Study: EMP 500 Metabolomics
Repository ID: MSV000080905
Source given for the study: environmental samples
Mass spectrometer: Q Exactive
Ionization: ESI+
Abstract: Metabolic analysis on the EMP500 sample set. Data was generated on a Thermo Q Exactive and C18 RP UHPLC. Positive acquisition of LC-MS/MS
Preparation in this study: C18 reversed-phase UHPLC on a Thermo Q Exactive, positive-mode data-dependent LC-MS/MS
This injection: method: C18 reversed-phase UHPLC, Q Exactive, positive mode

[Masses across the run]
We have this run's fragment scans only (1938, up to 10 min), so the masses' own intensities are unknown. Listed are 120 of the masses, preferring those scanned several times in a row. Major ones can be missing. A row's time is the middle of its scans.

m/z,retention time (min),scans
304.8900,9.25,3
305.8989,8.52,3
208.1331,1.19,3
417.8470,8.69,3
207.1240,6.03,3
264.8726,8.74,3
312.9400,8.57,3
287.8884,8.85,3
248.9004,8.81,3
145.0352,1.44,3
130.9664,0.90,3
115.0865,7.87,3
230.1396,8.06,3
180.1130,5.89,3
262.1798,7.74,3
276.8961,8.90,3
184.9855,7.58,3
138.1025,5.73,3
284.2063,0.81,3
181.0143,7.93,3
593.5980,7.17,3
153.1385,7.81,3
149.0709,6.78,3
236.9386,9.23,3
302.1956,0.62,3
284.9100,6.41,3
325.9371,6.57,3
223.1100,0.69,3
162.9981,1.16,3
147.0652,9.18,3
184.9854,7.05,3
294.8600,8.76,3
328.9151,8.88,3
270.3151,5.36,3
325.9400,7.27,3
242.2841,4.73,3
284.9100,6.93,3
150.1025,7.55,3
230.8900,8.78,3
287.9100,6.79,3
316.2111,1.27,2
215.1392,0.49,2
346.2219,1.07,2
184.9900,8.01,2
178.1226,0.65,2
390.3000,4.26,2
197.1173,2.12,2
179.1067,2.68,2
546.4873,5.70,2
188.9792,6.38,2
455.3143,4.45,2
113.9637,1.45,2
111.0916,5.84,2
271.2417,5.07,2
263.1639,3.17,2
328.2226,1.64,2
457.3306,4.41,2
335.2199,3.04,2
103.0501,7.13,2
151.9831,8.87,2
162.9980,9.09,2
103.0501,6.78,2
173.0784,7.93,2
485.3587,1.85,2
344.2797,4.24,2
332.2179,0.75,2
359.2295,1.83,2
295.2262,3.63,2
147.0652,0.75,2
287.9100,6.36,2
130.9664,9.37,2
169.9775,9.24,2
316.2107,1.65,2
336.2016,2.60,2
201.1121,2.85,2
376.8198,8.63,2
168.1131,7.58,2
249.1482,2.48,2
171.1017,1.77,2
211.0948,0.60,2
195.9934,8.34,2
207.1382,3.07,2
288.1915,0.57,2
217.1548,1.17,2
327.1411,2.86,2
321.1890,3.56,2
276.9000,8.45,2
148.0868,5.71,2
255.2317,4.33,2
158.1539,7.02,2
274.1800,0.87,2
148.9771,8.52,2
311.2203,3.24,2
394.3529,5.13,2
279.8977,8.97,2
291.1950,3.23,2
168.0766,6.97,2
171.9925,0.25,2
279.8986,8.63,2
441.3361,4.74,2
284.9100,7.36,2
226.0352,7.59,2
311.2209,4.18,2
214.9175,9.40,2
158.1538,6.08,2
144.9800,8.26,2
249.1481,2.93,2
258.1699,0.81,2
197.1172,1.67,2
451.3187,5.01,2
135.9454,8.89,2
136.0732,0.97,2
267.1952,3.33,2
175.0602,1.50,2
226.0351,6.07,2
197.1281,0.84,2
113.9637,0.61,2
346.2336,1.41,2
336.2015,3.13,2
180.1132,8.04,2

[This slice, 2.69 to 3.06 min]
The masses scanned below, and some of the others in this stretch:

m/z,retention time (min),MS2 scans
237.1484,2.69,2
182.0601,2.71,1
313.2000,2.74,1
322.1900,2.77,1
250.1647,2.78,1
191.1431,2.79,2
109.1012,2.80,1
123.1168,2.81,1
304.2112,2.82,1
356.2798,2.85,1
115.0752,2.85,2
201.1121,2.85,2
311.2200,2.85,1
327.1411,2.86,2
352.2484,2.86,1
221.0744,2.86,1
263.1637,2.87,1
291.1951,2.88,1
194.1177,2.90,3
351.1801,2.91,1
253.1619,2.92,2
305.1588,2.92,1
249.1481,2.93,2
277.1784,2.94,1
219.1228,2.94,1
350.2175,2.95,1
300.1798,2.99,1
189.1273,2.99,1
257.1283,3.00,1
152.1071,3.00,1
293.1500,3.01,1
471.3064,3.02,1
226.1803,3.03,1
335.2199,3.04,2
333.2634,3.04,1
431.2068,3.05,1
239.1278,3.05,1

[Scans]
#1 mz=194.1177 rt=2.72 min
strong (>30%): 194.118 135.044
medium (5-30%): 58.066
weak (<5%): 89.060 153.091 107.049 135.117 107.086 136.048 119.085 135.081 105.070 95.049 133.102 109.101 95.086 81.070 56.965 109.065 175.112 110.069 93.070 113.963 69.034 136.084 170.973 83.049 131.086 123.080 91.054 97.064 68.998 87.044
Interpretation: Ion formula C11H16NO2+; adduct and structure open.
Annotated peaks: m/z 194.118 C11H16NO2+ (precursor); m/z 153.091 C9H13O2+; m/z 135.117 C10H15+; m/z 135.044 C8H7O2+; m/z 107.049 C7H7O+; m/z 58.066 C3H8N+

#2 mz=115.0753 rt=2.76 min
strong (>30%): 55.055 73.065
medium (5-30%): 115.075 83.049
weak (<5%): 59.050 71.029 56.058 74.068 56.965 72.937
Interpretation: Ion formula C6H11O2+; adduct and structure open.
Annotated peaks: m/z 115.075 C6H11O2+ (precursor); m/z 83.049 C5H7O+; m/z 73.065 C4H9O+; m/z 55.055 C4H7+

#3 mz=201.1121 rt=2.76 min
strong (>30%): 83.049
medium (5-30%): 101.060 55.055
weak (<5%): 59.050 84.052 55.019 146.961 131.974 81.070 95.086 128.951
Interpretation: Ion formula C10H17O4+; adduct and structure open.
Annotated peaks: m/z 101.060 C5H9O2+; m/z 83.049 C5H7O+; m/z 55.055 C4H7+

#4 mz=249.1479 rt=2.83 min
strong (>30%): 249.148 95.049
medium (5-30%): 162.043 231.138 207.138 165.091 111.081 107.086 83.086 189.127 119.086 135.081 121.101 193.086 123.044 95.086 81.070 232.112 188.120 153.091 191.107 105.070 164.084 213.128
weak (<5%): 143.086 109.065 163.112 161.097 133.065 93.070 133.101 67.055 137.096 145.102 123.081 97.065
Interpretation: Ion formula C15H21O3+; adduct and structure open.
Annotated peaks: m/z 249.148 C15H21O3+ (precursor); m/z 231.138 C15H19O2+; m/z 213.128 C15H17O+; m/z 207.138 C13H19O2+; m/z 193.086 C11H13O3+; m/z 191.107 C12H15O2+; m/z 189.127 C13H17O+; m/z 188.120 C13H16O+•; m/z 165.091 C10H13O2+; m/z 163.112 C11H15O+; m/z 161.097 C11H13O+; m/z 153.091 C9H13O2+; m/z 145.102 C11H13+; m/z 143.086 C11H11+; m/z 137.096 C9H13O+; m/z 135.081 C9H11O+; m/z 133.101 C10H13+; m/z 133.065 C9H9O+; m/z 123.081 C8H11O+; m/z 123.044 C7H7O2+; m/z 121.101 C9H13+; m/z 119.086 C9H11+; m/z 111.081 C7H11O+; m/z 109.065 C7H9O+; m/z 107.086 C8H11+; m/z 105.070 C8H9+; m/z 97.065 C6H9O+; m/z 95.086 C7H11+; m/z 95.049 C6H7O+; m/z 93.070 C7H9+; m/z 83.086 C6H11+; m/z 81.070 C6H9+; m/z 67.055 C5H7+

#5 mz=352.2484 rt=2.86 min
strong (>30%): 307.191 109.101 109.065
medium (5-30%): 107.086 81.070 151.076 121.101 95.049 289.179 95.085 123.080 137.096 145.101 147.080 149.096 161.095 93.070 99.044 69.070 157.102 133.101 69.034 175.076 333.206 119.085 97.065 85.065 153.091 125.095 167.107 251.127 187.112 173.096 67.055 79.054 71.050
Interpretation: Ion formula C20H34NO4+; adduct and structure open.
Annotated peaks: m/z 307.191 C18H27O4+; m/z 289.179 C18H25O3+; m/z 187.112 C13H15O+; m/z 175.076 C11H11O2+; m/z 173.096 C12H13O+; m/z 167.107 C10H15O2+; m/z 161.095 C11H13O+; m/z 157.102 C12H13+; m/z 153.091 C9H13O2+; m/z 151.076 C9H11O2+; m/z 149.096 C10H13O+; m/z 147.080 C10H11O+; m/z 145.101 C11H13+; m/z 137.096 C9H13O+; m/z 133.101 C10H13+; m/z 125.095 C8H13O+; m/z 123.080 C8H11O+; m/z 121.101 C9H13+; m/z 119.085 C9H11+; m/z 109.101 C8H13+; m/z 109.065 C7H9O+; m/z 107.086 C8H11+; m/z 99.044 C5H7O2+; m/z 97.065 C6H9O+; m/z 95.085 C7H11+; m/z 95.049 C6H7O+; m/z 93.070 C7H9+; m/z 85.065 C5H9O+; m/z 81.070 C6H9+; m/z 79.054 C6H7+; m/z 71.050 C4H7O+; m/z 69.070 C5H9+; m/z 69.034 C4H5O+; m/z 67.055 C5H7+

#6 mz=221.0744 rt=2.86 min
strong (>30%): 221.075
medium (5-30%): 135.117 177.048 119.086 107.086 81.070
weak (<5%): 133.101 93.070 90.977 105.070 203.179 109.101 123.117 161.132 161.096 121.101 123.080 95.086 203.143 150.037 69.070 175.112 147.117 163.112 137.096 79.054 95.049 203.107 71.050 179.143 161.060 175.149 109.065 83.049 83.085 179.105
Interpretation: Tentative composition C11H13N2OS+. This spectrum alone may not be enough to confirm it.
Annotated peaks: m/z 221.075 C11H13N2OS+ (precursor); m/z 177.048 C9H9N2S+; m/z 161.096 C11H13O+; m/z 150.037 C8H8NS+; m/z 133.101 C10H13+; m/z 123.080 C8H11O+; m/z 121.101 C9H13+; m/z 119.086 C9H11+; m/z 109.065 C7H9O+; m/z 107.086 C8H11+; m/z 105.070 C8H9+; m/z 95.086 C7H11+; m/z 95.049 C6H7O+; m/z 93.070 C7H9+; m/z 83.049 C5H7O+; m/z 81.070 C6H9+; m/z 79.054 C6H7+; m/z 71.050 C4H7O+; m/z 69.070 C5H9+

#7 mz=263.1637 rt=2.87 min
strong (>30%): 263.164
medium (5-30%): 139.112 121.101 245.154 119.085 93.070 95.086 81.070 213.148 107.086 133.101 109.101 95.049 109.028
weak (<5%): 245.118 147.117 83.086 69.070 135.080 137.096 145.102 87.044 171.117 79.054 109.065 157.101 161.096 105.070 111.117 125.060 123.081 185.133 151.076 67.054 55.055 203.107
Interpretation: Ion formula C16H23O3+; adduct and structure open.
Annotated peaks: m/z 263.164 C16H23O3+ (precursor); m/z 245.154 C16H21O2+; m/z 213.148 C12H21O3+; m/z 203.107 C13H15O2+; m/z 185.133 C14H17+; m/z 171.117 C13H15+; m/z 161.096 C11H13O+; m/z 157.101 C12H13+; m/z 151.076 C9H11O2+; m/z 147.117 C11H15+; m/z 145.102 C11H13+; m/z 139.112 C9H15O+; m/z 137.096 C9H13O+; m/z 135.080 C9H11O+; m/z 133.101 C10H13+; m/z 125.060 C7H9O2+; m/z 123.081 C8H11O+; m/z 121.101 C9H13+; m/z 119.085 C9H11+; m/z 111.117 C8H15+; m/z 109.101 C8H13+; m/z 109.065 C7H9O+; m/z 109.028 C6H5O2+; m/z 107.086 C8H11+; m/z 105.070 C8H9+; m/z 95.086 C7H11+; m/z 95.049 C6H7O+; m/z 93.070 C7H9+; m/z 87.044 C4H7O2+; m/z 83.086 C6H11+; m/z 81.070 C6H9+; m/z 79.054 C6H7+; m/z 69.070 C5H9+; m/z 67.054 C5H7+; m/z 55.055 C4H7+

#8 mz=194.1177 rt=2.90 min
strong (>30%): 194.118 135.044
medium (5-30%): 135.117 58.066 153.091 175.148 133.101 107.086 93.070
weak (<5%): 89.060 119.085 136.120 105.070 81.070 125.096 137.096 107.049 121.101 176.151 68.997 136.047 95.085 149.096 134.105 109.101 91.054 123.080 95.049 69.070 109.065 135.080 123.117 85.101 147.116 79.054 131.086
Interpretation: Ion formula C11H16NO2+; adduct and structure open.
Annotated peaks: m/z 194.118 C11H16NO2+ (precursor); m/z 153.091 C9H13O2+; m/z 137.096 C9H13O+; m/z 135.117 C10H15+; m/z 135.044 C8H7O2+; m/z 133.101 C10H13+; m/z 125.096 C8H13O+; m/z 121.101 C9H13+; m/z 119.085 C9H11+; m/z 107.086 C8H11+; m/z 107.049 C7H7O+; m/z 105.070 C8H9+; m/z 93.070 C7H9+; m/z 81.070 C6H9+; m/z 58.066 C3H8N+

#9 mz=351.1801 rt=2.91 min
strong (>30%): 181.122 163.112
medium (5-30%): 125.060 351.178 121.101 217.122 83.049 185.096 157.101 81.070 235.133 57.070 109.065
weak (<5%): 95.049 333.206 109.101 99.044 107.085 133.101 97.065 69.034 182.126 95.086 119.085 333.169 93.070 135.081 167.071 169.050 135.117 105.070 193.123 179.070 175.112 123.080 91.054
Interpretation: Tentative composition C19H27O6+.
Annotated peaks: m/z 351.178 C19H27O6+ (precursor); m/z 235.133 C14H19O3+; m/z 217.122 C14H17O2+; m/z 185.096 C13H13O+; m/z 181.122 C11H17O2+; m/z 163.112 C11H15O+; m/z 157.101 C12H13+; m/z 133.101 C10H13+; m/z 125.060 C7H9O2+; m/z 121.101 C9H13+; m/z 109.101 C8H13+; m/z 109.065 C7H9O+; m/z 107.085 C8H11+; m/z 99.044 C5H7O2+; m/z 95.049 C6H7O+; m/z 83.049 C5H7O+; m/z 81.070 C6H9+; m/z 57.070 C4H9+
Chance of each structure for C19H26O6 [M+H]+: CC(=CC=C(O)C(=O)O)C(=O)CCC1C(=O)CCC2(C)C(O)CCC12 0.24; something else 0.76

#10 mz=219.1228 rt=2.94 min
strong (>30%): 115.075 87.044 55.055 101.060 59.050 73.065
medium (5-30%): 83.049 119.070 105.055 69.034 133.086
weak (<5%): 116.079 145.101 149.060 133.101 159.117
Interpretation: Ion formula C10H19O5+; adduct and structure open.
Annotated peaks: m/z 133.086 C6H13O3+; m/z 119.070 C5H11O3+; m/z 115.075 C6H11O2+; m/z 105.055 C4H9O3+; m/z 101.060 C5H9O2+; m/z 87.044 C4H7O2+; m/z 83.049 C5H7O+; m/z 73.065 C4H9O+; m/z 69.034 C4H5O+; m/z 59.050 C3H7O+; m/z 55.055 C4H7+

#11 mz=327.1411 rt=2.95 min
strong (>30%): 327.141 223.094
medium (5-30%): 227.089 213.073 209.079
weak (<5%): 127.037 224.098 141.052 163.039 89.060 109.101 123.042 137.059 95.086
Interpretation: C14H24NaO7+; most likely C14H24O7 as [M+Na]+. No structure assigned.
Annotated peaks: m/z 327.141 C14H24NaO7+ (precursor); m/z 227.089 C9H16NaO5+; m/z 223.094 C10H16NaO4+; m/z 213.073 C8H14NaO5+; m/z 209.079 C9H14NaO4+; m/z 127.037 C4H8NaO3+
Chance of each structure for C14H24O7 [M+Na]+: CCOC(=O)CC(C)OC(=O)CC(C)OC(=O)CC(C)O 0.23; 6-[4-(4-hydroxybutanoyloxy)butanoyloxy]hexanoic acid, O=C(O)CCCCCOC(=O)CCCOC(=O)CCCO 0.03; something else 0.74

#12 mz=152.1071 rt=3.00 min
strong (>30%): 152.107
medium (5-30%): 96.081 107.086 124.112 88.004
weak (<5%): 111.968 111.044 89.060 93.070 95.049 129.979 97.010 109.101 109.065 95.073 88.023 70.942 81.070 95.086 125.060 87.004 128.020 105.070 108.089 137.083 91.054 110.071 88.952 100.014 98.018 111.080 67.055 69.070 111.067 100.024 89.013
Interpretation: Tentative composition C9H14NO+.
Annotated peaks: m/z 152.107 C9H14NO+ (precursor); m/z 124.112 C8H14N+; m/z 111.080 C7H11O+; m/z 109.101 C8H13+; m/z 109.065 C7H9O+; m/z 107.086 C8H11+; m/z 105.070 C8H9+; m/z 96.081 C6H10N+; m/z 95.086 C7H11+; m/z 95.049 C6H7O+; m/z 93.070 C7H9+; m/z 91.054 C7H7+; m/z 81.070 C6H9+; m/z 69.070 C5H9+; m/z 67.055 C5H7+

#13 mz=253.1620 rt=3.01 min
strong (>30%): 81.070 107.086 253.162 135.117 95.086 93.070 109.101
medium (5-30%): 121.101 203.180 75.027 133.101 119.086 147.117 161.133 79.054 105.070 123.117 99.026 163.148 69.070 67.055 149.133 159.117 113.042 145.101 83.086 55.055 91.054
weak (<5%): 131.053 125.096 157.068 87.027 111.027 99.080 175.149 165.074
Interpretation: C15H25OS+; most likely C15H24OS as [M+H]+. No structure assigned.
Annotated peaks: m/z 253.162 C15H25OS+ (precursor); m/z 203.180 C15H23+; m/z 163.148 C12H19+; m/z 161.133 C12H17+; m/z 159.117 C12H15+; m/z 157.068 C8H13OS+; m/z 149.133 C11H17+; m/z 147.117 C11H15+; m/z 145.101 C11H13+; m/z 135.117 C10H15+; m/z 133.101 C10H13+; m/z 131.053 C6H11OS+; m/z 125.096 C8H13O+; m/z 123.117 C9H15+; m/z 121.101 C9H13+; m/z 119.086 C9H11+; m/z 113.042 C6H9S+; m/z 109.101 C8H13+; m/z 107.086 C8H11+; m/z 105.070 C8H9+; m/z 99.026 C5H7S+; m/z 95.086 C7H11+; m/z 93.070 C7H9+; m/z 91.054 C7H7+; m/z 83.086 C6H11+; m/z 81.070 C6H9+; m/z 79.054 C6H7+; m/z 75.027 C3H7S+; m/z 69.070 C5H9+; m/z 67.055 C5H7+; m/z 55.055 C4H7+
Chance of each structure for C15H24OS [M+H]+: CC(C)=CCCC(C)=CCC1C(C)=CCS1=O 0.26; something else 0.74

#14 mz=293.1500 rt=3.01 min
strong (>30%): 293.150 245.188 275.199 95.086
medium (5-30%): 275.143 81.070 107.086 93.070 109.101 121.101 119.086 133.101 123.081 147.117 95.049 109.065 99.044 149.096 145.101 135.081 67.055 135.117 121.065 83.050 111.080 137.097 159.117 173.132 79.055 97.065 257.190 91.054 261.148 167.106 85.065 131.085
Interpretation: Small ions: 173.132 C13H17+, 159.117 C12H15+, 149.096 C10H13O+, 147.117 C11H15+, 145.101 C11H13+, 137.097 C9H13O+, 135.117 C10H15+, 135.081 C9H11O+, 133.101 C10H13+, 131.085 C10H11+, 123.081 C8H11O+, 121.101 C9H13+, 121.065 C8H9O+, 119.086 C9H11+, 111.080 C7H11O+, 109.101 C8H13+, 109.065 C7H9O+, 107.086 C8H11+, 99.044 C5H7O2+, 97.065 C6H9O+, 95.086 C7H11+, 95.049 C6H7O+, 93.070 C7H9+, 91.054 C7H7+, 85.065 C5H9O+, 83.050 C5H7O+, 81.070 C6H9+, 79.055 C6H7+, 67.055 C5H7+. No confident formula. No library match.

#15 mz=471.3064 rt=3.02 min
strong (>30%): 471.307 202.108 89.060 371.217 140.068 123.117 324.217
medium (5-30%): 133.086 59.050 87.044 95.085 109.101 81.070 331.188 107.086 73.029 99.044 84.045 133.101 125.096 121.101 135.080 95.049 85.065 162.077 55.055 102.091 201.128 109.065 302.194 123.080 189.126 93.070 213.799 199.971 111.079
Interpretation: Tentative composition C24H43N2O7+.
Annotated peaks: m/z 471.307 C24H43N2O7+ (precursor); m/z 371.217 C18H31N2O6+; m/z 331.188 C15H27N2O6+; m/z 324.217 C18H30NO4+; m/z 202.108 C9H16NO4+; m/z 201.128 C14H17O+; m/z 162.077 C6H12NO4+; m/z 135.080 C9H11O+; m/z 133.101 C10H13+; m/z 125.096 C8H13O+; m/z 123.117 C9H15+; m/z 123.080 C8H11O+; m/z 121.101 C9H13+; m/z 109.101 C8H13+; m/z 109.065 C7H9O+; m/z 107.086 C8H11+; m/z 102.091 C5H12NO+; m/z 99.044 C5H7O2+; m/z 95.085 C7H11+; m/z 95.049 C6H7O+; m/z 93.070 C7H9+; m/z 87.044 C4H7O2+; m/z 85.065 C5H9O+; m/z 84.045 C4H6NO+; m/z 81.070 C6H9+; m/z 73.029 C3H5O2+; m/z 59.050 C3H7O+; m/z 55.055 C4H7+

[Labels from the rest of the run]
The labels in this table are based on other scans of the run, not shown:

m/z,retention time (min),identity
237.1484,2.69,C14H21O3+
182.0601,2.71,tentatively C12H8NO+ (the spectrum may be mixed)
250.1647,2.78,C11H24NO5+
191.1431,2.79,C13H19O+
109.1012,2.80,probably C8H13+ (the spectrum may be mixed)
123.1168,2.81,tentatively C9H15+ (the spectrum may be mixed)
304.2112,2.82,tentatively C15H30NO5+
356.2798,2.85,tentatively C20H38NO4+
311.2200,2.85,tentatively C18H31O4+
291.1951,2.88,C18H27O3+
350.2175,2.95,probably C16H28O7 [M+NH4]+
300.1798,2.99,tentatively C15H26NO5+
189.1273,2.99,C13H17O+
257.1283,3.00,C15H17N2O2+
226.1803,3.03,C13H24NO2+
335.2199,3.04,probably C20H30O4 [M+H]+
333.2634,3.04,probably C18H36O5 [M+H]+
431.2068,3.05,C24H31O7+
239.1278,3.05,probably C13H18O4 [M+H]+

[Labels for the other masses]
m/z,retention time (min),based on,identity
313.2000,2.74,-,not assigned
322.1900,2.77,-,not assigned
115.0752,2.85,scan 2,C6H11O2+
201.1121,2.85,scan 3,C10H17O4+
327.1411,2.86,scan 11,probably C14H24O7 [M+Na]+
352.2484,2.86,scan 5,C20H34NO4+
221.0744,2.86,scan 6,tentatively C11H13N2OS+
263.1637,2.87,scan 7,C16H23O3+
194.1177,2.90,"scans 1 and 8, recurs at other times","C11H16NO2+ (perhaps background, or a peak's tail)"
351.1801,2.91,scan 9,tentatively C19H27O6+
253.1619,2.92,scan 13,probably C15H24OS [M+H]+
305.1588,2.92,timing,probably [M+H]+ of the molecule that gives 327.1411 (C14H24O7)
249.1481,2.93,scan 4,C15H21O3+
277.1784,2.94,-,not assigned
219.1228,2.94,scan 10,C10H19O5+
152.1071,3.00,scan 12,tentatively C9H14NO+
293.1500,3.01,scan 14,not assigned
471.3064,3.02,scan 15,tentatively C24H43N2O7+

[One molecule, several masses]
- At 2.86 min, 2 masses probably come from one molecule, C14H24O7: 327.1411 [M+Na]+ and 305.1588 [M+H]+.